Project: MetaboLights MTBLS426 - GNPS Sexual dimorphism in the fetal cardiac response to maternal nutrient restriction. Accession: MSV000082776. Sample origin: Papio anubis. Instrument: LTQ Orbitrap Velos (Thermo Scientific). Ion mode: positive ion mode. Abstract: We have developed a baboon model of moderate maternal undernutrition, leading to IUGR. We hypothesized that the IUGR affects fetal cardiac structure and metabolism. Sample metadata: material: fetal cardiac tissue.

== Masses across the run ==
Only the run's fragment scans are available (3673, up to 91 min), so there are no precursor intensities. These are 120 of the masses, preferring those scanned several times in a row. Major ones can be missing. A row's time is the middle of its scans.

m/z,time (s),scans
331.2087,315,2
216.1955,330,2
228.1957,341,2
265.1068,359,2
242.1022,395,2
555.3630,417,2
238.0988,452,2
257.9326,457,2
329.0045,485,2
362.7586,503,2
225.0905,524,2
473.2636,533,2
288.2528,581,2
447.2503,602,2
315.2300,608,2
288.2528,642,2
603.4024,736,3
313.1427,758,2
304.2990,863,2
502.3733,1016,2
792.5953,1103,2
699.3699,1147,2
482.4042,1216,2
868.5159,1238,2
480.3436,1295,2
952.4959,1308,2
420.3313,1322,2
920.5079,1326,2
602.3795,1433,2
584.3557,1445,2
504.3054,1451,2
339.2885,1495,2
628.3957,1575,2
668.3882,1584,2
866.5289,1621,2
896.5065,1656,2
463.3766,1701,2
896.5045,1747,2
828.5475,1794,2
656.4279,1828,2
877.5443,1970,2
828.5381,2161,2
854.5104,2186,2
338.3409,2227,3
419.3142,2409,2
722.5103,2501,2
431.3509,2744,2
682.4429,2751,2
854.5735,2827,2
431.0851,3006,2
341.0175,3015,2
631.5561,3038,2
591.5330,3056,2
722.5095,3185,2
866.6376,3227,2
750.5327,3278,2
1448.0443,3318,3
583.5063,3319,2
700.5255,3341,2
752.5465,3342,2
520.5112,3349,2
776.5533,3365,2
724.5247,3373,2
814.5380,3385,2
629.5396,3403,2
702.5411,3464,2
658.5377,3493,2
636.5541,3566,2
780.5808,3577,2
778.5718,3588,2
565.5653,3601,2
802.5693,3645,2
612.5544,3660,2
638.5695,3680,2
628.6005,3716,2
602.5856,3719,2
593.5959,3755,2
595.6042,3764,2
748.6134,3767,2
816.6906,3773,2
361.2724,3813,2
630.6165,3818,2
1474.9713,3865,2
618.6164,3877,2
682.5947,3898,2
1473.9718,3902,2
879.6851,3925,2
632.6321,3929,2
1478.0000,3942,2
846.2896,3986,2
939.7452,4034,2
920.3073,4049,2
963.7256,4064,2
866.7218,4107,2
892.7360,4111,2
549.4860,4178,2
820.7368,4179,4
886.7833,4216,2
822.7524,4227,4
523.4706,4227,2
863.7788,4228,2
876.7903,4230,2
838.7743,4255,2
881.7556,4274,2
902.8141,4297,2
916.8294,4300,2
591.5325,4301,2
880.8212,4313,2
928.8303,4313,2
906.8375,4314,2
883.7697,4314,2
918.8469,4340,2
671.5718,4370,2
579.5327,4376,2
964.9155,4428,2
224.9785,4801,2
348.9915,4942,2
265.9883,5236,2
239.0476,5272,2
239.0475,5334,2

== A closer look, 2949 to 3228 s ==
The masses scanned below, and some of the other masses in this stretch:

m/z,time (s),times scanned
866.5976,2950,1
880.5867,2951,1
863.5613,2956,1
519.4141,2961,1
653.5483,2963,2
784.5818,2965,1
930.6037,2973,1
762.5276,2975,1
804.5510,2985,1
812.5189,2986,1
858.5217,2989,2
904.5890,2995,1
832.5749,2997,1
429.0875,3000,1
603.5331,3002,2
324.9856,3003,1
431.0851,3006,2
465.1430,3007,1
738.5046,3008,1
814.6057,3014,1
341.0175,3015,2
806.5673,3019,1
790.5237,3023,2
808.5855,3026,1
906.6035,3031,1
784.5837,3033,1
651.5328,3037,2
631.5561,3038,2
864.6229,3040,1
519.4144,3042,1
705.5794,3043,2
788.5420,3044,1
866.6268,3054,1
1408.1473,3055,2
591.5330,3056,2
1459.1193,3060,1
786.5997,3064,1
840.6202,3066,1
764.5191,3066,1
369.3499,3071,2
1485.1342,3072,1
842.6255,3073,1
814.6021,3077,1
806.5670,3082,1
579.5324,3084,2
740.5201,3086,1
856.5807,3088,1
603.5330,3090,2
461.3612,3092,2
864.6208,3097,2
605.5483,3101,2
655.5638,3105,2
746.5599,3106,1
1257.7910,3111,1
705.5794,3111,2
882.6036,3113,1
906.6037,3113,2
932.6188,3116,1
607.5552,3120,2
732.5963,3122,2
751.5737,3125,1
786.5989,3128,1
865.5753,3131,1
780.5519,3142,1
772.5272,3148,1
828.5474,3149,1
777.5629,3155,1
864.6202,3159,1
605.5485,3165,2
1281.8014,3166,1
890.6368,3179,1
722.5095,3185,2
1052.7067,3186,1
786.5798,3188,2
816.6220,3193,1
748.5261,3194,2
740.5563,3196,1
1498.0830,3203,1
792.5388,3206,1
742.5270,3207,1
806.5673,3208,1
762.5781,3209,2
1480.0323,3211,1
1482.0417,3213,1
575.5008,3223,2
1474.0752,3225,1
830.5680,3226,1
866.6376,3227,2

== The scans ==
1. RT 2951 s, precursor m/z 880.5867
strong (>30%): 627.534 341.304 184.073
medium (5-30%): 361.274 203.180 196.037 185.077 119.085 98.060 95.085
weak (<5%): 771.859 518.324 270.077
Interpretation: Lipid: PC 44:11 (C52H82NO8P, [M+H]+).
Peaks: 95.085 C7H11+; 98.060 C5H8NO+; 119.085 C9H11+; 184.073 C5H15NO4P+; 196.037 C5H11NO5P+; 203.180 C15H23+; 270.077 C15H12NO4+; 341.304 C21H41O3+; 361.274 C23H37O3+; 627.534 C41H71O4+

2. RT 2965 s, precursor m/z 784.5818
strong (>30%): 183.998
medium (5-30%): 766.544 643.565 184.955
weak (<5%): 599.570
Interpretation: Best ion formula, uncertain: C44H83NO8P+. Much of the strong signal is not assigned to this ion.

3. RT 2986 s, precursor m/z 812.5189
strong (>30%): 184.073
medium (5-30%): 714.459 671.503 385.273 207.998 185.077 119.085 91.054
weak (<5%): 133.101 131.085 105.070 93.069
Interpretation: Composition C47H75NO8P+; not identified further. Likely class: Glycerophospholipids.
Peaks: 91.054 C7H7+; 93.069 C7H9+; 105.070 C8H9+; 119.085 C9H11+; 131.085 C10H11+; 133.101 C10H13+; 184.073 C5H15NO4P+; 385.273 C25H37O3+; 671.503 C45H67O4+ loss of C2H8NO4P

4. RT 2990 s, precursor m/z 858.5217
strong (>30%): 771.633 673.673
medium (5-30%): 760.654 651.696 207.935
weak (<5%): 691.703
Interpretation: Composition C46H78NNaO10P+; not identified further. This scan alone may not settle the call. Much of the strong signal is not assigned to this ion.

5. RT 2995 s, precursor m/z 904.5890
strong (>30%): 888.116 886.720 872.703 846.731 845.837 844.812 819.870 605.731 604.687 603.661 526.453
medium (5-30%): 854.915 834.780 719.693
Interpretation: Best ion formula, uncertain: C47H87NO13P+. Much of the strong signal is not assigned to this ion.

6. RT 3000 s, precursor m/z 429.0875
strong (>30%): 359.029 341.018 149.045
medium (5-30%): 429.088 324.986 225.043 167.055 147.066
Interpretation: Reads as siloxane background ion.

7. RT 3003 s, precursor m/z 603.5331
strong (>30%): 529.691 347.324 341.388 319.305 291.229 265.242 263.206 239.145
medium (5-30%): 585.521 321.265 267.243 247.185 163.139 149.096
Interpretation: Composition C39H71O4+; not identified further. This scan alone may not settle the call. Much of the strong signal is not assigned to this ion.

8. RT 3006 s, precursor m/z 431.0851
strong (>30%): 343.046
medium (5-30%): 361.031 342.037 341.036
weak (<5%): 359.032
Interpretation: Formula candidates: C15H19N4O9S+ 0.55. If right, neutral C15H18N4O9S, [M+H]+. Assuming C15H19N4O9S+: assigned ions: 361.031 C12H13N2O9S+, 342.037 C12H12N3O7S+, 341.036 C11H9N4O9+.

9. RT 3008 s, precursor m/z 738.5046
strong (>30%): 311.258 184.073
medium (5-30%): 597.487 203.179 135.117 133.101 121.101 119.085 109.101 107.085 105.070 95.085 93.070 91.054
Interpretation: Composition C41H73NO8P+; not identified further. Likely class: Glycerophospholipids.
Peaks: 91.054 C7H7+; 93.070 C7H9+; 95.085 C7H11+; 105.070 C8H9+; 107.085 C8H11+; 109.101 C8H13+; 119.085 C9H11+; 121.101 C9H13+; 133.101 C10H13+; 135.117 C10H15+; 184.073 C5H15NO4P+; 203.179 C15H23+; 311.258 C19H35O3+; 597.487 C39H65O4+ loss of C2H8NO4P

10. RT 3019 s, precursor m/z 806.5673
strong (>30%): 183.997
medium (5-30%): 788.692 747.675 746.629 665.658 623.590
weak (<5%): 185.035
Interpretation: Best ion formula, uncertain: C46H81NO8P+. Another ion of the same compound would help confirm this. Much of the strong signal is not assigned to this ion.

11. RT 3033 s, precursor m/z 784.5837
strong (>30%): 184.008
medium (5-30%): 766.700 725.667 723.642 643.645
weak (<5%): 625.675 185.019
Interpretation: Best ion formula, uncertain: C44H83NO8P+.

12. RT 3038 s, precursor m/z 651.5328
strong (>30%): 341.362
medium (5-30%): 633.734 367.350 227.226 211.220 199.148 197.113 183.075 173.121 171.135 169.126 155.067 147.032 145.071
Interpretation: Composition C43H71O4+; not identified further. This scan alone may not settle the call. Much of the strong signal is not assigned to this ion.

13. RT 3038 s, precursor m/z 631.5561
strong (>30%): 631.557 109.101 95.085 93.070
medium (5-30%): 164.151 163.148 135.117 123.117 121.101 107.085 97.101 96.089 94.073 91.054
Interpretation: Formula candidates: C41H76O2P+ 0.82. If right, neutral C41H75O2P, [M+H]+. By mass alone: 163.148 C12H19+, 135.117 C10H15+, 123.117 C9H15+, 121.101 C9H13+, 109.101 C8H13+, 107.085 C8H11+, 97.101 C7H13+, 95.085 C7H11+, 93.070 C7H9+, 91.054 C7H7+. Often a marker: 91.054 (benzyl or tropylium); isomers are possible.

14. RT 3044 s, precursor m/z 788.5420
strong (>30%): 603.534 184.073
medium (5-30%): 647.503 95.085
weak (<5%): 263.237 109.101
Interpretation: Fragments are those of a phosphatidylserine. Mass fits PS 36:2, C42H78NO10P, as [M+H]+.
Peaks: 95.085 C7H11+; 109.101 C8H13+; 263.237 C18H31O+; 603.534 C39H71O4+ loss of C3H8NO6P

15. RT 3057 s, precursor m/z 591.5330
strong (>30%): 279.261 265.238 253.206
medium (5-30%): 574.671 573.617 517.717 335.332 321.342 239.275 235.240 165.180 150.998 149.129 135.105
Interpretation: Best ion formula, uncertain: C38H71O4+. Much of the strong signal is not assigned to this ion.

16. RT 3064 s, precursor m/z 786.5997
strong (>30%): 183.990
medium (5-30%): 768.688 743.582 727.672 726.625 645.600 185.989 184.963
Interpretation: Best ion formula, uncertain: C44H85NO8P+. Much of the strong signal is not assigned to this ion.

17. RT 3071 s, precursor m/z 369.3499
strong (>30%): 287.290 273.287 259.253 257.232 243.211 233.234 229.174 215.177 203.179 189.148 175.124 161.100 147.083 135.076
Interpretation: Composition C27H45+; not identified further. This scan alone may not settle the call. Much of the strong signal is not assigned to this ion.

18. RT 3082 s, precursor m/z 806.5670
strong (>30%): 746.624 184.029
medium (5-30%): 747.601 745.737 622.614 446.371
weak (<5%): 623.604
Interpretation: Best ion formula, uncertain: C46H81NO8P+. Likely class: Glycerophospholipids.
Peaks: 184.029 C8H9O3P+•

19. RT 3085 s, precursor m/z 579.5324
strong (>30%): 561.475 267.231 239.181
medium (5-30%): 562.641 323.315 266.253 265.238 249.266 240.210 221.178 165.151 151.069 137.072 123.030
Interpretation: Composition C37H71O4+; not identified further. This scan alone may not settle the call.

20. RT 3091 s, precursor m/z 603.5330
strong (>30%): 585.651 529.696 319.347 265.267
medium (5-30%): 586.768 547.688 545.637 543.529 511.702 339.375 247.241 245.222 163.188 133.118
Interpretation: Best ion formula, uncertain: C39H71O4+. Much of the strong signal is not assigned to this ion.

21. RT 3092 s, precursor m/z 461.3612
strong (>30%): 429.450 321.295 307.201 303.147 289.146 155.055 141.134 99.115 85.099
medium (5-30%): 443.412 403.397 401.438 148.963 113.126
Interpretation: Best ion formula, uncertain: C29H49O4+. This scan alone may not settle the call. Much of the strong signal is not assigned to this ion.

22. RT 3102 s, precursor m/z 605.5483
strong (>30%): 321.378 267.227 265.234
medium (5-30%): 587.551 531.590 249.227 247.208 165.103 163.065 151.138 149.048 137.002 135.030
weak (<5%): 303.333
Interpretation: Composition C39H73O4+; not identified further. This scan alone may not settle the call. Much of the strong signal is not assigned to this ion.

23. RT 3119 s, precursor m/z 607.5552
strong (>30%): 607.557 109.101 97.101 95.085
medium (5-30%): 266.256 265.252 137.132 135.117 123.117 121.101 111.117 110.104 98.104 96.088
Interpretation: By mass alone: 137.132 C10H17+, 135.117 C10H15+, 123.117 C9H15+, 121.101 C9H13+, 111.117 C8H15+, 109.101 C8H13+, 97.101 C7H13+, 95.085 C7H11+.

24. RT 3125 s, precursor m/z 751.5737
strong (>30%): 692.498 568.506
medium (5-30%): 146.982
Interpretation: [M+Na]+ of SM 36:2;O2, C41H81N2O6P.
Peaks: 146.982 C2H5NaO4P+; 692.498 C38H72NNaO6P+ loss of C3H9N

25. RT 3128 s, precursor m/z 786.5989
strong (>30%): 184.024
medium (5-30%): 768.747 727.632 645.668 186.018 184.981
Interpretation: Best ion formula, uncertain: C44H85NO8P+. Likely class: Glycerophospholipids.
Peaks: 184.024 C7H6NO5+

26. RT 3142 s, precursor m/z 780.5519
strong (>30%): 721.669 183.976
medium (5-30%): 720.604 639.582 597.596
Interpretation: Best ion formula, uncertain: C44H79NO8P+.
Peaks: 597.596 C42H77O+ loss of C2H2NO7P

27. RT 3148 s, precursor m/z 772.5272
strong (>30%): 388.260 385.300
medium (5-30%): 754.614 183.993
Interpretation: Composition C45H75NO7P+; not identified further. Likely class: Glycerophospholipids. This scan alone may not settle the call.
Peaks: 388.260 C20H39NO4P+

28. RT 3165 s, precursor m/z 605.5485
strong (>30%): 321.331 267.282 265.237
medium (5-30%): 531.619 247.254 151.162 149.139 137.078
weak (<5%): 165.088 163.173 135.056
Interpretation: Composition C39H73O4+; not identified further. This scan alone may not settle the call. Much of the strong signal is not assigned to this ion.

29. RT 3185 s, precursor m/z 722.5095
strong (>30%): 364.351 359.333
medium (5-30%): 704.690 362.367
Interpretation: Composition C41H73NO7P+; not identified further. This scan alone may not settle the call. Much of the strong signal is not assigned to this ion.

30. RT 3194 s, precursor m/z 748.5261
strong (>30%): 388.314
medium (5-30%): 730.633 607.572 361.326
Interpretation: Composition C43H75NO7P+; not identified further. Likely class: Glycerophospholipids. This scan alone may not settle the call.

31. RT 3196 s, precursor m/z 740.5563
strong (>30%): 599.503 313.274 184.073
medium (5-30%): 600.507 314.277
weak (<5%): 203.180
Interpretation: Level 3: PC O-34:4 | C42H78NO7P | [M+H]+.
Peaks: 184.073 C5H15NO4P+; 203.180 C15H23+; 313.274 C19H37O3+; 599.503 C39H67O4+

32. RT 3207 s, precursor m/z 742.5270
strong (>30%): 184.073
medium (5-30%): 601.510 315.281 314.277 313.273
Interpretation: Best ion formula, uncertain: C41H75NO8P+. The selected precursor is its M+2 isotope peak.

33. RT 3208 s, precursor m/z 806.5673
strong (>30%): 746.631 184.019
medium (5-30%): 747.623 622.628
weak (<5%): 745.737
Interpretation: Best ion formula, uncertain: C46H81NO8P+. Much of the strong signal is not assigned to this ion.

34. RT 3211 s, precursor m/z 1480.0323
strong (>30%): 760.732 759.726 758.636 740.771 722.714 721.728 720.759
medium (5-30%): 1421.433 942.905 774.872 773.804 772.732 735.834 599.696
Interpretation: Composition C82H149N2O16P2+; not identified further. Another ion of the same compound would help confirm this. Much of the strong signal is not assigned to this ion.

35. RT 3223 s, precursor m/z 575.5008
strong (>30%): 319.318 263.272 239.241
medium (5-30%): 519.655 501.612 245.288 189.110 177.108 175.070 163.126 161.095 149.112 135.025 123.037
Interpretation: Composition C37H67O4+; not identified further. This scan alone may not settle the call.

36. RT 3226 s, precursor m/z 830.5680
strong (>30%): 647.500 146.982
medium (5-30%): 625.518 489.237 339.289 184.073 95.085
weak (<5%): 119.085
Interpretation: Likely formula C46H82NO8P ([M+Na]+, ion C46H82NNaO8P+). Likely class: Glycerophospholipids.
Peaks: 95.085 C7H11+; 119.085 C9H11+; 146.982 C2H5NaO4P+; 339.289 C21H39O3+; 489.237 C25H39NaO6P+

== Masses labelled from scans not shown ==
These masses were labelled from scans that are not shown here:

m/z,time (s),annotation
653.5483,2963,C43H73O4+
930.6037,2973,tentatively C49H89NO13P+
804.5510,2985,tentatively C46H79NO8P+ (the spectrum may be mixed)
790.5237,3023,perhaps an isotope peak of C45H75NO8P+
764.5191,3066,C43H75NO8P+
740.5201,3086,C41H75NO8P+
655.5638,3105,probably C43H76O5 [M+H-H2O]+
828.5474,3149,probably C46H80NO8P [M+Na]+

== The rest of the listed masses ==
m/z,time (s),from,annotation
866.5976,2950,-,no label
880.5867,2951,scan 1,"PC 44:11, C52H82NO8P [M+H]+"
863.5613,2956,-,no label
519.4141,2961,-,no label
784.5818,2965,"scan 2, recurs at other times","tentatively C44H83NO8P+ (the spectrum may be mixed) (perhaps background, or a peak's tail)"
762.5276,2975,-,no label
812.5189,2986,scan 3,C47H75NO8P+
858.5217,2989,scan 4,probably C46H78NNaO10P+ (the spectrum may be mixed)
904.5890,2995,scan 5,tentatively C47H87NO13P+ (the spectrum may be mixed)
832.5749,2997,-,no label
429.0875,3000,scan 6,probably a siloxane background ion
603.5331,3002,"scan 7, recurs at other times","probably C39H71O4+ (the spectrum may be mixed) (perhaps background, or a peak's tail)"
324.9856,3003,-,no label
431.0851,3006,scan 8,no label
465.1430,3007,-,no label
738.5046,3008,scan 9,C41H73NO8P+
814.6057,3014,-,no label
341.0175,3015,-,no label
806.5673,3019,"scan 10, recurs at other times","tentatively C46H81NO8P+ (the spectrum may be mixed) (perhaps background, or a peak's tail)"
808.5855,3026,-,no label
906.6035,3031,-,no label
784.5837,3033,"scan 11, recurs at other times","tentatively C44H83NO8P+ (perhaps background, or a peak's tail)"
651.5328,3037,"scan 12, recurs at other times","probably C43H71O4+ (the spectrum may be mixed) (perhaps background, or a peak's tail)"
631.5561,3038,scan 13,no label
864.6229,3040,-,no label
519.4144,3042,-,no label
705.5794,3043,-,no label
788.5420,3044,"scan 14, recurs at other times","PS 36:2, C42H78NO10P [M+H]+ (perhaps background, or a peak's tail)"
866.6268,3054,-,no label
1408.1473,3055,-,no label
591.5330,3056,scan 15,tentatively C38H71O4+ (the spectrum may be mixed)
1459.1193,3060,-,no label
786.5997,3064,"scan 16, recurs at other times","tentatively C44H85NO8P+ (the spectrum may be mixed) (perhaps background, or a peak's tail)"
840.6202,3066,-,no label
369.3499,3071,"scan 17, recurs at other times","probably C27H45+ (the spectrum may be mixed) (perhaps background, or a peak's tail)"
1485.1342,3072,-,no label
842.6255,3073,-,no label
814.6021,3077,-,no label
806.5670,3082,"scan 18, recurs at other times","tentatively C46H81NO8P+ (perhaps background, or a peak's tail)"
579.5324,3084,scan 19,probably C37H71O4+
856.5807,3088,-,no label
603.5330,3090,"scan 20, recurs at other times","tentatively C39H71O4+ (the spectrum may be mixed) (perhaps background, or a peak's tail)"
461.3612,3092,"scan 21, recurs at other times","tentatively C29H49O4+ (the spectrum may be mixed) (perhaps background, or a peak's tail)"
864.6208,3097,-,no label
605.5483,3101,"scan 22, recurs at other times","probably C39H73O4+ (the spectrum may be mixed) (perhaps background, or a peak's tail)"
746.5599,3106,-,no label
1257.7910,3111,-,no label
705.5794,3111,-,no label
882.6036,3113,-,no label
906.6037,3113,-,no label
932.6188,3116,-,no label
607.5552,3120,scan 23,no label
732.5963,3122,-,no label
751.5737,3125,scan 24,"SM 36:2;O2, C41H81N2O6P [M+Na]+"
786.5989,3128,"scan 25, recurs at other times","tentatively C44H85NO8P+ (perhaps background, or a peak's tail)"
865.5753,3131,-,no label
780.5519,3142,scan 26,tentatively C44H79NO8P+
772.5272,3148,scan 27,probably C45H75NO7P+
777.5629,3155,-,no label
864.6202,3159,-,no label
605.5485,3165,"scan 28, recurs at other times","probably C39H73O4+ (the spectrum may be mixed) (perhaps background, or a peak's tail)"
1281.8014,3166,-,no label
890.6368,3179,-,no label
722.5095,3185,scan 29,probably C41H73NO7P+ (the spectrum may be mixed)
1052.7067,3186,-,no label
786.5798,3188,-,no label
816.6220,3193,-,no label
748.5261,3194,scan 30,probably C43H75NO7P+
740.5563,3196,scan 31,"PC O-34:4, C42H78NO7P [M+H]+"
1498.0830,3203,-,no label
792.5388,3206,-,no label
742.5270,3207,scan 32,perhaps an isotope peak of C41H75NO8P+
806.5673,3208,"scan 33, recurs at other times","tentatively C46H81NO8P+ (the spectrum may be mixed) (perhaps background, or a peak's tail)"
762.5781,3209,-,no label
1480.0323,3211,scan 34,probably C82H149N2O16P2+ (the spectrum may be mixed)
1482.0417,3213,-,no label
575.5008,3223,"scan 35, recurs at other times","probably C37H67O4+ (perhaps background, or a peak's tail)"
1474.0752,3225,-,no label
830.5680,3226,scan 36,probably C46H82NO8P [M+Na]+
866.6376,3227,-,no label